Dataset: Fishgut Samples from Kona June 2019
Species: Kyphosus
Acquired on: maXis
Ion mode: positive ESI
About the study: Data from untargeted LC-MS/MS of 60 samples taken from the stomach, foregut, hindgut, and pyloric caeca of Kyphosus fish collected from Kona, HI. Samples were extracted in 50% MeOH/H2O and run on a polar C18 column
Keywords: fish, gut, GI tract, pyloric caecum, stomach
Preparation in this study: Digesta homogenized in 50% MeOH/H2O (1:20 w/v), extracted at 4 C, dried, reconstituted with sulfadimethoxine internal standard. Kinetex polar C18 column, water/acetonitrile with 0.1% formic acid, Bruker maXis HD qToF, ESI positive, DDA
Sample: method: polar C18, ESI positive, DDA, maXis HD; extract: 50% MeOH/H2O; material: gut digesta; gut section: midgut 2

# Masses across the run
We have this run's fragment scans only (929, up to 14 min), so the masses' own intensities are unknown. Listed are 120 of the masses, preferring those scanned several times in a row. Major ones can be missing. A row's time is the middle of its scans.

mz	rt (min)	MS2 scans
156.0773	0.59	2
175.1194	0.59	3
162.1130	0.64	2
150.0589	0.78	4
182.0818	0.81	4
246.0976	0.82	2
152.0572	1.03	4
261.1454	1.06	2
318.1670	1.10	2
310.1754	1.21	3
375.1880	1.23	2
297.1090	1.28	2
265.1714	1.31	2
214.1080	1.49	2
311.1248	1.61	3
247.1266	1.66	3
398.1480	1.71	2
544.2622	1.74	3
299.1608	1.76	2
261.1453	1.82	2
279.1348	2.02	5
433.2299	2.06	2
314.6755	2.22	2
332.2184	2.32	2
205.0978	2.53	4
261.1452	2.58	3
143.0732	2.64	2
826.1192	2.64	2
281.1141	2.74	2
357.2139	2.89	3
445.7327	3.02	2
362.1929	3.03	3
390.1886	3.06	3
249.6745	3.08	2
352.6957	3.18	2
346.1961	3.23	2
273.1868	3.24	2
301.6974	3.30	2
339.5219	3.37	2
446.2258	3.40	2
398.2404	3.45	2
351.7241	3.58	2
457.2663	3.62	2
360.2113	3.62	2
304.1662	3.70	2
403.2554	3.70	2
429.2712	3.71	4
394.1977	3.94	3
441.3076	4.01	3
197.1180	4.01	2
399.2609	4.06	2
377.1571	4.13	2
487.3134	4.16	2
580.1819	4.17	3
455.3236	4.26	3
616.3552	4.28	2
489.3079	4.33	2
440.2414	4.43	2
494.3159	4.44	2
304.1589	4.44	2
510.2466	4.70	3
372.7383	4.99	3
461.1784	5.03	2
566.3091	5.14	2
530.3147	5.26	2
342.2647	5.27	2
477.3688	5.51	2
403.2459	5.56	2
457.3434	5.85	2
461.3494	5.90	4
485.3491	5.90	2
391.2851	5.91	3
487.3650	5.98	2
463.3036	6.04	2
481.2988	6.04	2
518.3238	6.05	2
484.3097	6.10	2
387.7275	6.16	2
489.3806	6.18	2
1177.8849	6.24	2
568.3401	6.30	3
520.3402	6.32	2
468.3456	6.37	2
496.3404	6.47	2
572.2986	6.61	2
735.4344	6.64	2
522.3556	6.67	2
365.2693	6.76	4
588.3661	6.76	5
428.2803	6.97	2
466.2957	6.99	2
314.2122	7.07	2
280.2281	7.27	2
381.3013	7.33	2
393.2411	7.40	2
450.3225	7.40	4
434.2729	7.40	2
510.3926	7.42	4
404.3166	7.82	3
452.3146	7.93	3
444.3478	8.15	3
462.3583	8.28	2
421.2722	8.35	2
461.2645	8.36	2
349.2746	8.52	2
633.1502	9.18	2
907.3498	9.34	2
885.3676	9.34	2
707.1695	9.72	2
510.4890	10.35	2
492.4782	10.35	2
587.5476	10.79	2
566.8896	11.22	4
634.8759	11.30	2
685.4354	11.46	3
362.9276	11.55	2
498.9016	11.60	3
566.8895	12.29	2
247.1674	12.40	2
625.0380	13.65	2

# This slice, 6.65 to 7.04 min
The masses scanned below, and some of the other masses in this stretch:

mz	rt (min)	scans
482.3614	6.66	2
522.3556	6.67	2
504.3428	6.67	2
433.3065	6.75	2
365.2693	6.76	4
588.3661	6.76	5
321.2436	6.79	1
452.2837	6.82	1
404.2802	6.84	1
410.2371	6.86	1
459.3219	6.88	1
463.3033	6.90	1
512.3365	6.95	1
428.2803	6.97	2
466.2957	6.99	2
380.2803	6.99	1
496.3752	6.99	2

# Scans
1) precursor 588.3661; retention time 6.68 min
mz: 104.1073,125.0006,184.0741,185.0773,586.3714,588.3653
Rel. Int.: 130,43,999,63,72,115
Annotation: Lipid PC 22:3 (C30H54NO8P, [M+H]+); chains and positions are not fixed. (p = 0.92).
Fragment ions:
  104.1073 = C5H14NO+
  125.0006 = C2H6O4P+
  184.0741 = C5H15NO4P+
  588.3653 = precursor

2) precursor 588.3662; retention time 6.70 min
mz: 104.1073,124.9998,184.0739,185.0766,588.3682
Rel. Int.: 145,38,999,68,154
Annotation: Lipid PC 22:3 (C30H54NO8P, [M+H]+); chains and positions are not fixed. (p = 0.93).
Fragment ions:
  104.1073 = C5H14NO+
  184.0739 = C5H15NO4P+
  588.3682 = precursor

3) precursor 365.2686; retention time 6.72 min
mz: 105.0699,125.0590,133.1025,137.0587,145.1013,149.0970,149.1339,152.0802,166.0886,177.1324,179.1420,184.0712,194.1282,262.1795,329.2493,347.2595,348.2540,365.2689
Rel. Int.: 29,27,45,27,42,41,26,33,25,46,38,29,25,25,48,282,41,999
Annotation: Composition C22H37O4+; not identified further. (p = 0.99).
Fragment ions:
  105.0699 = C8H9+
  133.1025 = C10H13+
  145.1013 = C11H13+
  149.0970 = C10H13O+
  149.1339 = C11H17+
  329.2493 = C22H33O2+ loss of 2 H2O
  347.2595 = C22H35O3+ loss of H2O
  365.2689 = precursor

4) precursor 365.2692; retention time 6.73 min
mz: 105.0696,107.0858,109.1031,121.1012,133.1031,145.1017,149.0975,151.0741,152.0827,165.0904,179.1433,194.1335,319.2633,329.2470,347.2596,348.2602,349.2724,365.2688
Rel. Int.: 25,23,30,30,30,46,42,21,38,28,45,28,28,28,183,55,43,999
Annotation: Composition C22H37O4+; not identified further. (p = 0.98).
Fragment ions:
  105.0696 = C8H9+
  107.0858 = C8H11+
  121.1012 = C9H13+
  145.1017 = C11H13+
  149.0975 = C10H13O+
  152.0827 = C9H12O2+•
  179.1433 = C12H19O+ loss of C10H18O3
  319.2633 = C21H35O2+ loss of CH2O2
  329.2470 = C22H33O2+ loss of 2 H2O
  347.2596 = C22H35O3+ loss of H2O
  365.2688 = precursor

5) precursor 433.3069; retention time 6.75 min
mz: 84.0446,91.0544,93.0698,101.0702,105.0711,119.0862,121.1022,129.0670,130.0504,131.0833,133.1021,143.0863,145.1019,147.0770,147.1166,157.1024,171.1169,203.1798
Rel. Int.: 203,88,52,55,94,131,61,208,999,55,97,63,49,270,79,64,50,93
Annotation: [M+H]+ of FA 20:4 amide of glutamine, C25H40N2O4; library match, given at the level the spectrum supports. The chain is known only by its carbons and double bonds.
Fragment ions:
  84.0446 = C4H6NO+
  91.0544 = C7H7+
  93.0698 = C7H9+
  105.0711 = C8H9+
  119.0862 = C9H11+
  121.1022 = C9H13+
  129.0670 = C5H9N2O2+
  130.0504 = C5H8NO3+
  133.1021 = C10H13+
  143.0863 = C11H11+
  145.1019 = C11H13+
  147.0770 = C5H11N2O3+
  147.1166 = C11H15+
  157.1024 = C12H13+
  171.1169 = C13H15+
  203.1798 = C15H23+

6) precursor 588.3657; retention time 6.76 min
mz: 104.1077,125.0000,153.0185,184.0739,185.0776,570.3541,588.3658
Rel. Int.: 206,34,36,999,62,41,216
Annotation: Lipid PC 22:3 (C30H54NO8P, [M+H]+); chains and positions are not fixed. (p = 0.93).
Fragment ions:
  104.1077 = C5H14NO+
  184.0739 = C5H15NO4P+
  588.3658 = precursor

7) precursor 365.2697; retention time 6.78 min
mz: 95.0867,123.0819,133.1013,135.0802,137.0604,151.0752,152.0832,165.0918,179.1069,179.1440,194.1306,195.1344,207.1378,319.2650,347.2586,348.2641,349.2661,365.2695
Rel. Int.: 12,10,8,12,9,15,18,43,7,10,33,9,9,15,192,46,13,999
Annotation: Composition C22H37O4+; not identified further. (p = 0.99).
Fragment ions:
  95.0867 = C7H11+
  123.0819 = C8H11O+
  133.1013 = C10H13+
  135.0802 = C9H11O+
  137.0604 = C8H9O2+
  151.0752 = C9H11O2+
  165.0918 = C10H13O2+
  179.1440 = C12H19O+ loss of C10H18O3
  194.1306 = C12H18O2+•
  207.1378 = C13H19O2+ loss of C9H18O2
  319.2650 = C21H35O2+ loss of CH2O2
  347.2586 = C22H35O3+ loss of H2O
  365.2695 = precursor

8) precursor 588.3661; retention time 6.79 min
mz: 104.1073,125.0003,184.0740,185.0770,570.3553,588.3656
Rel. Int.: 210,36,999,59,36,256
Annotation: Lipid PC 22:3 (C30H54NO8P, [M+H]+); chains and positions are not fixed. (p = 0.93).
Fragment ions:
  104.1073 = C5H14NO+
  184.0740 = C5H15NO4P+
  588.3656 = precursor

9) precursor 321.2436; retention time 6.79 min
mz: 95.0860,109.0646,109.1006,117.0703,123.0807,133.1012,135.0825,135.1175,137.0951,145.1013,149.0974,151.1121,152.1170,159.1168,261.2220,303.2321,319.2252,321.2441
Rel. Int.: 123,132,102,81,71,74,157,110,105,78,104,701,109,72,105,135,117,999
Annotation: Composition C20H33O3+; not identified further. (p = 1.00).
Fragment ions:
  95.0860 = C7H11+
  109.0646 = C7H9O+
  109.1006 = C8H13+
  117.0703 = C9H9+
  123.0807 = C8H11O+ loss of C12H22O2
  133.1012 = C10H13+ loss of C10H20O3
  135.1175 = C10H15+ loss of C10H18O3
  145.1013 = C11H13+ loss of C9H20O3
  149.0974 = C10H13O+ loss of C10H20O2
  151.1121 = C10H15O+ loss of C10H18O2
  159.1168 = C12H15+ loss of C8H18O3
  261.2220 = C18H29O+ loss of C2H4O2
  303.2321 = C20H31O2+ loss of H2O
  321.2441 = precursor

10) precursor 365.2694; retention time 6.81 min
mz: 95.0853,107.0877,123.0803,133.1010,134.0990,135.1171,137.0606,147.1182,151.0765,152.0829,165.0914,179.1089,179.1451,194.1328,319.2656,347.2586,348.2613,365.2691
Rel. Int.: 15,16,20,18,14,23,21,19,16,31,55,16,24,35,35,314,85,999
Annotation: Composition C22H37O4+; not identified further. (p = 0.99).
Fragment ions:
  95.0853 = C7H11+
  123.0803 = C8H11O+
  133.1010 = C10H13+
  135.1171 = C10H15+
  137.0606 = C8H9O2+
  147.1182 = C11H15+
  151.0765 = C9H11O2+
  165.0914 = C10H13O2+
  319.2656 = C21H35O2+ loss of CH2O2
  347.2586 = C22H35O3+ loss of H2O
  365.2691 = precursor

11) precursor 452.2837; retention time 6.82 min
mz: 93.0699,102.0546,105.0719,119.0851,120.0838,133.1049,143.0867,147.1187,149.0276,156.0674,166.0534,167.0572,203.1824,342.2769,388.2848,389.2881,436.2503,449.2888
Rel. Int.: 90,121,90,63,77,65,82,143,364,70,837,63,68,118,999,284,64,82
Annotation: C25H42NO4S+; most likely C25H41NO4S as [M+H]+. No structure assigned. (p = 0.96).
Fragment ions:
  93.0699 = C7H9+
  102.0546 = C4H8NO2+
  119.0851 = C9H11+
  120.0838 = C5H14NS+
  133.1049 = C7H17S+
  143.0867 = C11H11+
  149.0276 = C5H9O3S+
  166.0534 = C5H12NO3S+
  388.2848 = C24H38NO3+ loss of CH4OS

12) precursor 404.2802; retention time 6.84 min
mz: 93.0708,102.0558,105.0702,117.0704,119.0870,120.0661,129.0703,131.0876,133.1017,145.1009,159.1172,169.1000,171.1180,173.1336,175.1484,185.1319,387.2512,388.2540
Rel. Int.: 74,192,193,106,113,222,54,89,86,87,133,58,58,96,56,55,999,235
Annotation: Composition C24H38NO4+; not identified further.

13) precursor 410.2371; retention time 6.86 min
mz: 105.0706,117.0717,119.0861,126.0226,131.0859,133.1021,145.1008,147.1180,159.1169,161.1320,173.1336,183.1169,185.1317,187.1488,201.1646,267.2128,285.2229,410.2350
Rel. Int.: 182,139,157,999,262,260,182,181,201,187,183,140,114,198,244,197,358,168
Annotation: [M+H]+ of FA 20:5 amide of taurine, C22H35NO4S; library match, given at the level the spectrum supports. The chain is known only by its carbons and double bonds.
Fragment ions:
  105.0706 = C8H9+
  119.0861 = C9H11+
  126.0226 = C2H8NO3S+
  131.0859 = C10H11+
  133.1021 = C10H13+
  145.1008 = C11H13+
  147.1180 = C11H15+
  159.1169 = C12H15+
  173.1336 = C13H17+
  183.1169 = C14H15+
  187.1488 = C14H19+
  201.1646 = C15H21+
  267.2128 = C20H27+
  285.2229 = C20H29O+ loss of C2H7NO3S
  410.2350 = precursor

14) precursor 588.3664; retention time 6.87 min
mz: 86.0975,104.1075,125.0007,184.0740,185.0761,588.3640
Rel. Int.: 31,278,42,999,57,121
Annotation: Lipid PC 22:3 (C30H54NO8P, [M+H]+); chains and positions are not fixed. (p = 0.93).
Fragment ions:
  104.1075 = C5H14NO+
  125.0007 = C2H6O4P+
  184.0740 = C5H15NO4P+
  588.3640 = precursor

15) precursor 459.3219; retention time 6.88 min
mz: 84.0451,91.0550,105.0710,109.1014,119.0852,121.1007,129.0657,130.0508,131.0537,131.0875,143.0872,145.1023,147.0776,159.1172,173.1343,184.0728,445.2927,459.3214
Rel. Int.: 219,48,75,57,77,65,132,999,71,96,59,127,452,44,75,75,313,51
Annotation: C27H43N2O4+; most likely C27H42N2O4 as [M+H]+. No structure assigned. (p = 0.96).
Fragment ions:
  84.0451 = C4H6NO+
  91.0550 = C7H7+
  105.0710 = C8H9+
  109.1014 = C8H13+
  119.0852 = C9H11+
  121.1007 = C9H13+
  129.0657 = C5H9N2O2+
  130.0508 = C5H8NO3+
  145.1023 = C11H13+
  147.0776 = C5H11N2O3+
  159.1172 = C12H15+
  459.3214 = precursor

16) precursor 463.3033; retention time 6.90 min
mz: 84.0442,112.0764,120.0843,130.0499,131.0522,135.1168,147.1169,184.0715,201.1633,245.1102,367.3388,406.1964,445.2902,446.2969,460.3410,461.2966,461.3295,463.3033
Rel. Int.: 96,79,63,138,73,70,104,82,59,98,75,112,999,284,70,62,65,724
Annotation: By mass alone: 147.1169 C11H15+, 135.1168 C10H15+, 130.0499 C5H8NO3+, 112.0764 C6H10NO+, 84.0442 C4H6NO+.

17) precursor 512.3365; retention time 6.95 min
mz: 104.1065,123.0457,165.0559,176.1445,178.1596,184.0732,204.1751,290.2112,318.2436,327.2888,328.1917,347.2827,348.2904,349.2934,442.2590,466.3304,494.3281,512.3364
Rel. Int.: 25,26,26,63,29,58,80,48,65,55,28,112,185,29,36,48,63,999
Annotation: Candidate ion formulas, none certain: C29H47NNaO5+, score 0.08. Neutral losses: H2O to 494.3281, CH2O2 to 466.3304. By mass alone: 104.1065 C5H14NO+.

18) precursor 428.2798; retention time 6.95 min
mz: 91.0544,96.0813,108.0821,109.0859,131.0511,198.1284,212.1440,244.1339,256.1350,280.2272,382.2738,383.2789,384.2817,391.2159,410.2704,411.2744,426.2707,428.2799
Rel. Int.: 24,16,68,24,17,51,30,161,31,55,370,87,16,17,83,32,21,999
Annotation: Best ion formula, uncertain: C26H38NO4+. (p = 0.89).
Fragment ions:
  91.0544 = C7H7+
  96.0813 = C6H10N+
  108.0821 = C7H10N+
  198.1284 = C14H16N+
  212.1440 = C15H18N+
  244.1339 = C15H18NO2+ loss of C11H20O2
  256.1350 = C16H18NO2+ loss of C10H20O2
  280.2272 = C17H30NO2+ loss of C9H8O2
  382.2738 = C25H36NO2+ loss of CH2O2
  410.2704 = C26H36NO3+ loss of H2O
  428.2799 = precursor

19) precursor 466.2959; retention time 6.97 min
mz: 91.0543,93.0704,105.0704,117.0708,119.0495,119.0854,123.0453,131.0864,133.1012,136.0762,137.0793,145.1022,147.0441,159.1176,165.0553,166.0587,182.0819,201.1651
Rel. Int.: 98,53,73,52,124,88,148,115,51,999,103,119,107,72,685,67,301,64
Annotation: [M+H]+ of FA 20:5 amide of tyrosine, C29H39NO4; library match, given at the level the spectrum supports.
Fragment ions:
  91.0543 = C7H7+
  93.0704 = C7H9+
  105.0704 = C8H9+
  117.0708 = C9H9+
  119.0495 = C8H7O+
  119.0854 = C9H11+
  123.0453 = C7H7O2+
  131.0864 = C10H11+
  133.1012 = C10H13+
  136.0762 = C8H10NO+
  145.1022 = C11H13+
  147.0441 = C9H7O2+
  159.1176 = C12H15+
  165.0553 = C9H9O3+
  182.0819 = C9H12NO3+
  201.1651 = C15H21+

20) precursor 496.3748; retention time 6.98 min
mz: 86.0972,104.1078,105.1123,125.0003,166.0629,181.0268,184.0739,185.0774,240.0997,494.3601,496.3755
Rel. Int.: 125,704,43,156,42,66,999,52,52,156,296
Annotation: Likely the lipid LPC O-17:0 (C25H54NO6P, [M+H]+). (p = 0.76).
Fragment ions:
  86.0972 = C5H12N+
  104.1078 = C5H14NO+
  125.0003 = C2H6O4P+
  166.0629 = C5H13NO3P+
  181.0268 = C5H10O5P+
  184.0739 = C5H15NO4P+
  240.0997 = C8H19NO5P+
  496.3755 = precursor

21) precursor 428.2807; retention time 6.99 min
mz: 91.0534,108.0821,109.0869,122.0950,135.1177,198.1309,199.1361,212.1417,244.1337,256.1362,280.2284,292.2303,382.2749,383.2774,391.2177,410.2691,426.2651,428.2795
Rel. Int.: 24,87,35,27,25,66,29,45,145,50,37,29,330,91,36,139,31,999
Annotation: Best ion formula, uncertain: C26H38NO4+. (p = 0.89).
Fragment ions:
  108.0821 = C7H10N+
  135.1177 = C10H15+
  244.1337 = C15H18NO2+ loss of C11H20O2
  280.2284 = C17H30NO2+ loss of C9H8O2
  382.2749 = C25H36NO2+ loss of CH2O2
  410.2691 = C26H36NO3+ loss of H2O
  428.2795 = precursor

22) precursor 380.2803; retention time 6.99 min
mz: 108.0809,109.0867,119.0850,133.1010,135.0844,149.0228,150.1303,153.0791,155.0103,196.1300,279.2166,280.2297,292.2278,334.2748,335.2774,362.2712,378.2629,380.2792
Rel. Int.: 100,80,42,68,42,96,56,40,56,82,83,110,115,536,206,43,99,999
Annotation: Composition C22H38NO4+; not identified further. (p = 0.99).
Fragment ions:
  108.0809 = C7H10N+
  119.0850 = C9H11+
  133.1010 = C10H13+
  149.0228 = C8H5O3+
  292.2278 = C18H30NO2+ loss of C4H8O2
  334.2748 = C21H36NO2+ loss of CH2O2
  362.2712 = C22H36NO3+ loss of H2O
  380.2792 = precursor

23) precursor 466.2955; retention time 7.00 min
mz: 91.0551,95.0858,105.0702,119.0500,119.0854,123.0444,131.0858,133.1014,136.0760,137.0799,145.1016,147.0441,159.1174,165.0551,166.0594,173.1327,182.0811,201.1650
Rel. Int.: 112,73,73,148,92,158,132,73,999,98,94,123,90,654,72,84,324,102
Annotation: Lipid FA 20:5 amide of tyrosine (C29H39NO4, [M+H]+), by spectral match.
Fragment ions:
  91.0551 = C7H7+
  95.0858 = C7H11+
  105.0702 = C8H9+
  119.0500 = C8H7O+
  119.0854 = C9H11+
  123.0444 = C7H7O2+
  131.0858 = C10H11+
  133.1014 = C10H13+
  136.0760 = C8H10NO+
  145.1016 = C11H13+
  147.0441 = C9H7O2+
  159.1174 = C12H15+
  165.0551 = C9H9O3+
  173.1327 = C13H17+
  182.0811 = C9H12NO3+
  201.1650 = C15H21+

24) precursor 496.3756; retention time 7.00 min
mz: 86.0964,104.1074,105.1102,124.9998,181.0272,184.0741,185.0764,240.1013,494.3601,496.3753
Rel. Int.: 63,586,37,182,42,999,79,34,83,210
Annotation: Likely the lipid LPC O-17:0 (C25H54NO6P, [M+H]+). (p = 0.76).
Fragment ions:
  86.0964 = C5H12N+
  104.1074 = C5H14NO+
  124.9998 = C2H6O4P+
  181.0272 = C5H10O5P+
  184.0741 = C5H15NO4P+
  496.3753 = precursor

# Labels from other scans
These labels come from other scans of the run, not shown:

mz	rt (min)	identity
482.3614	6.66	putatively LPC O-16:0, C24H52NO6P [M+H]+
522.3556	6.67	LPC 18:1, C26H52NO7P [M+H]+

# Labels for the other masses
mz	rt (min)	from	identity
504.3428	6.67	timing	probably [M+Na]+ of the molecule that gives 482.3614 (putatively LPC O-16:0)
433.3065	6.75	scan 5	putatively FA 20:4 amide of glutamine, C25H40N2O4 [M+H]+
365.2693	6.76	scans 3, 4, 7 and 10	C22H37O4+
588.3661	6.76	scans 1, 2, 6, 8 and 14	PC 22:3, C30H54NO8P [M+H]+
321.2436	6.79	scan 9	C20H33O3+
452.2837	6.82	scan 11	probably C25H41NO4S [M+H]+
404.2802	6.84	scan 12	probably C24H38NO4+
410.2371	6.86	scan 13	putatively FA 20:5 amide of taurine, C22H35NO4S [M+H]+
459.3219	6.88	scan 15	probably C27H42N2O4 [M+H]+
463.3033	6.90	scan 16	unknown
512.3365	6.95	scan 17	unknown
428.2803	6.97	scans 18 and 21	tentatively C26H38NO4+
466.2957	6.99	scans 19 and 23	putatively FA 20:5 amide of tyrosine, C29H39NO4 [M+H]+
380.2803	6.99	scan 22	C22H38NO4+
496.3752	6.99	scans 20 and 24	likely LPC O-17:0, C25H54NO6P [M+H]+

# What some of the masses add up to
- At 6.66 min, 2 masses probably come from one molecule, putatively LPC O-16:0 (C24H52NO6P): 482.3614 [M+H]+ and 504.3428 [M+Na]+.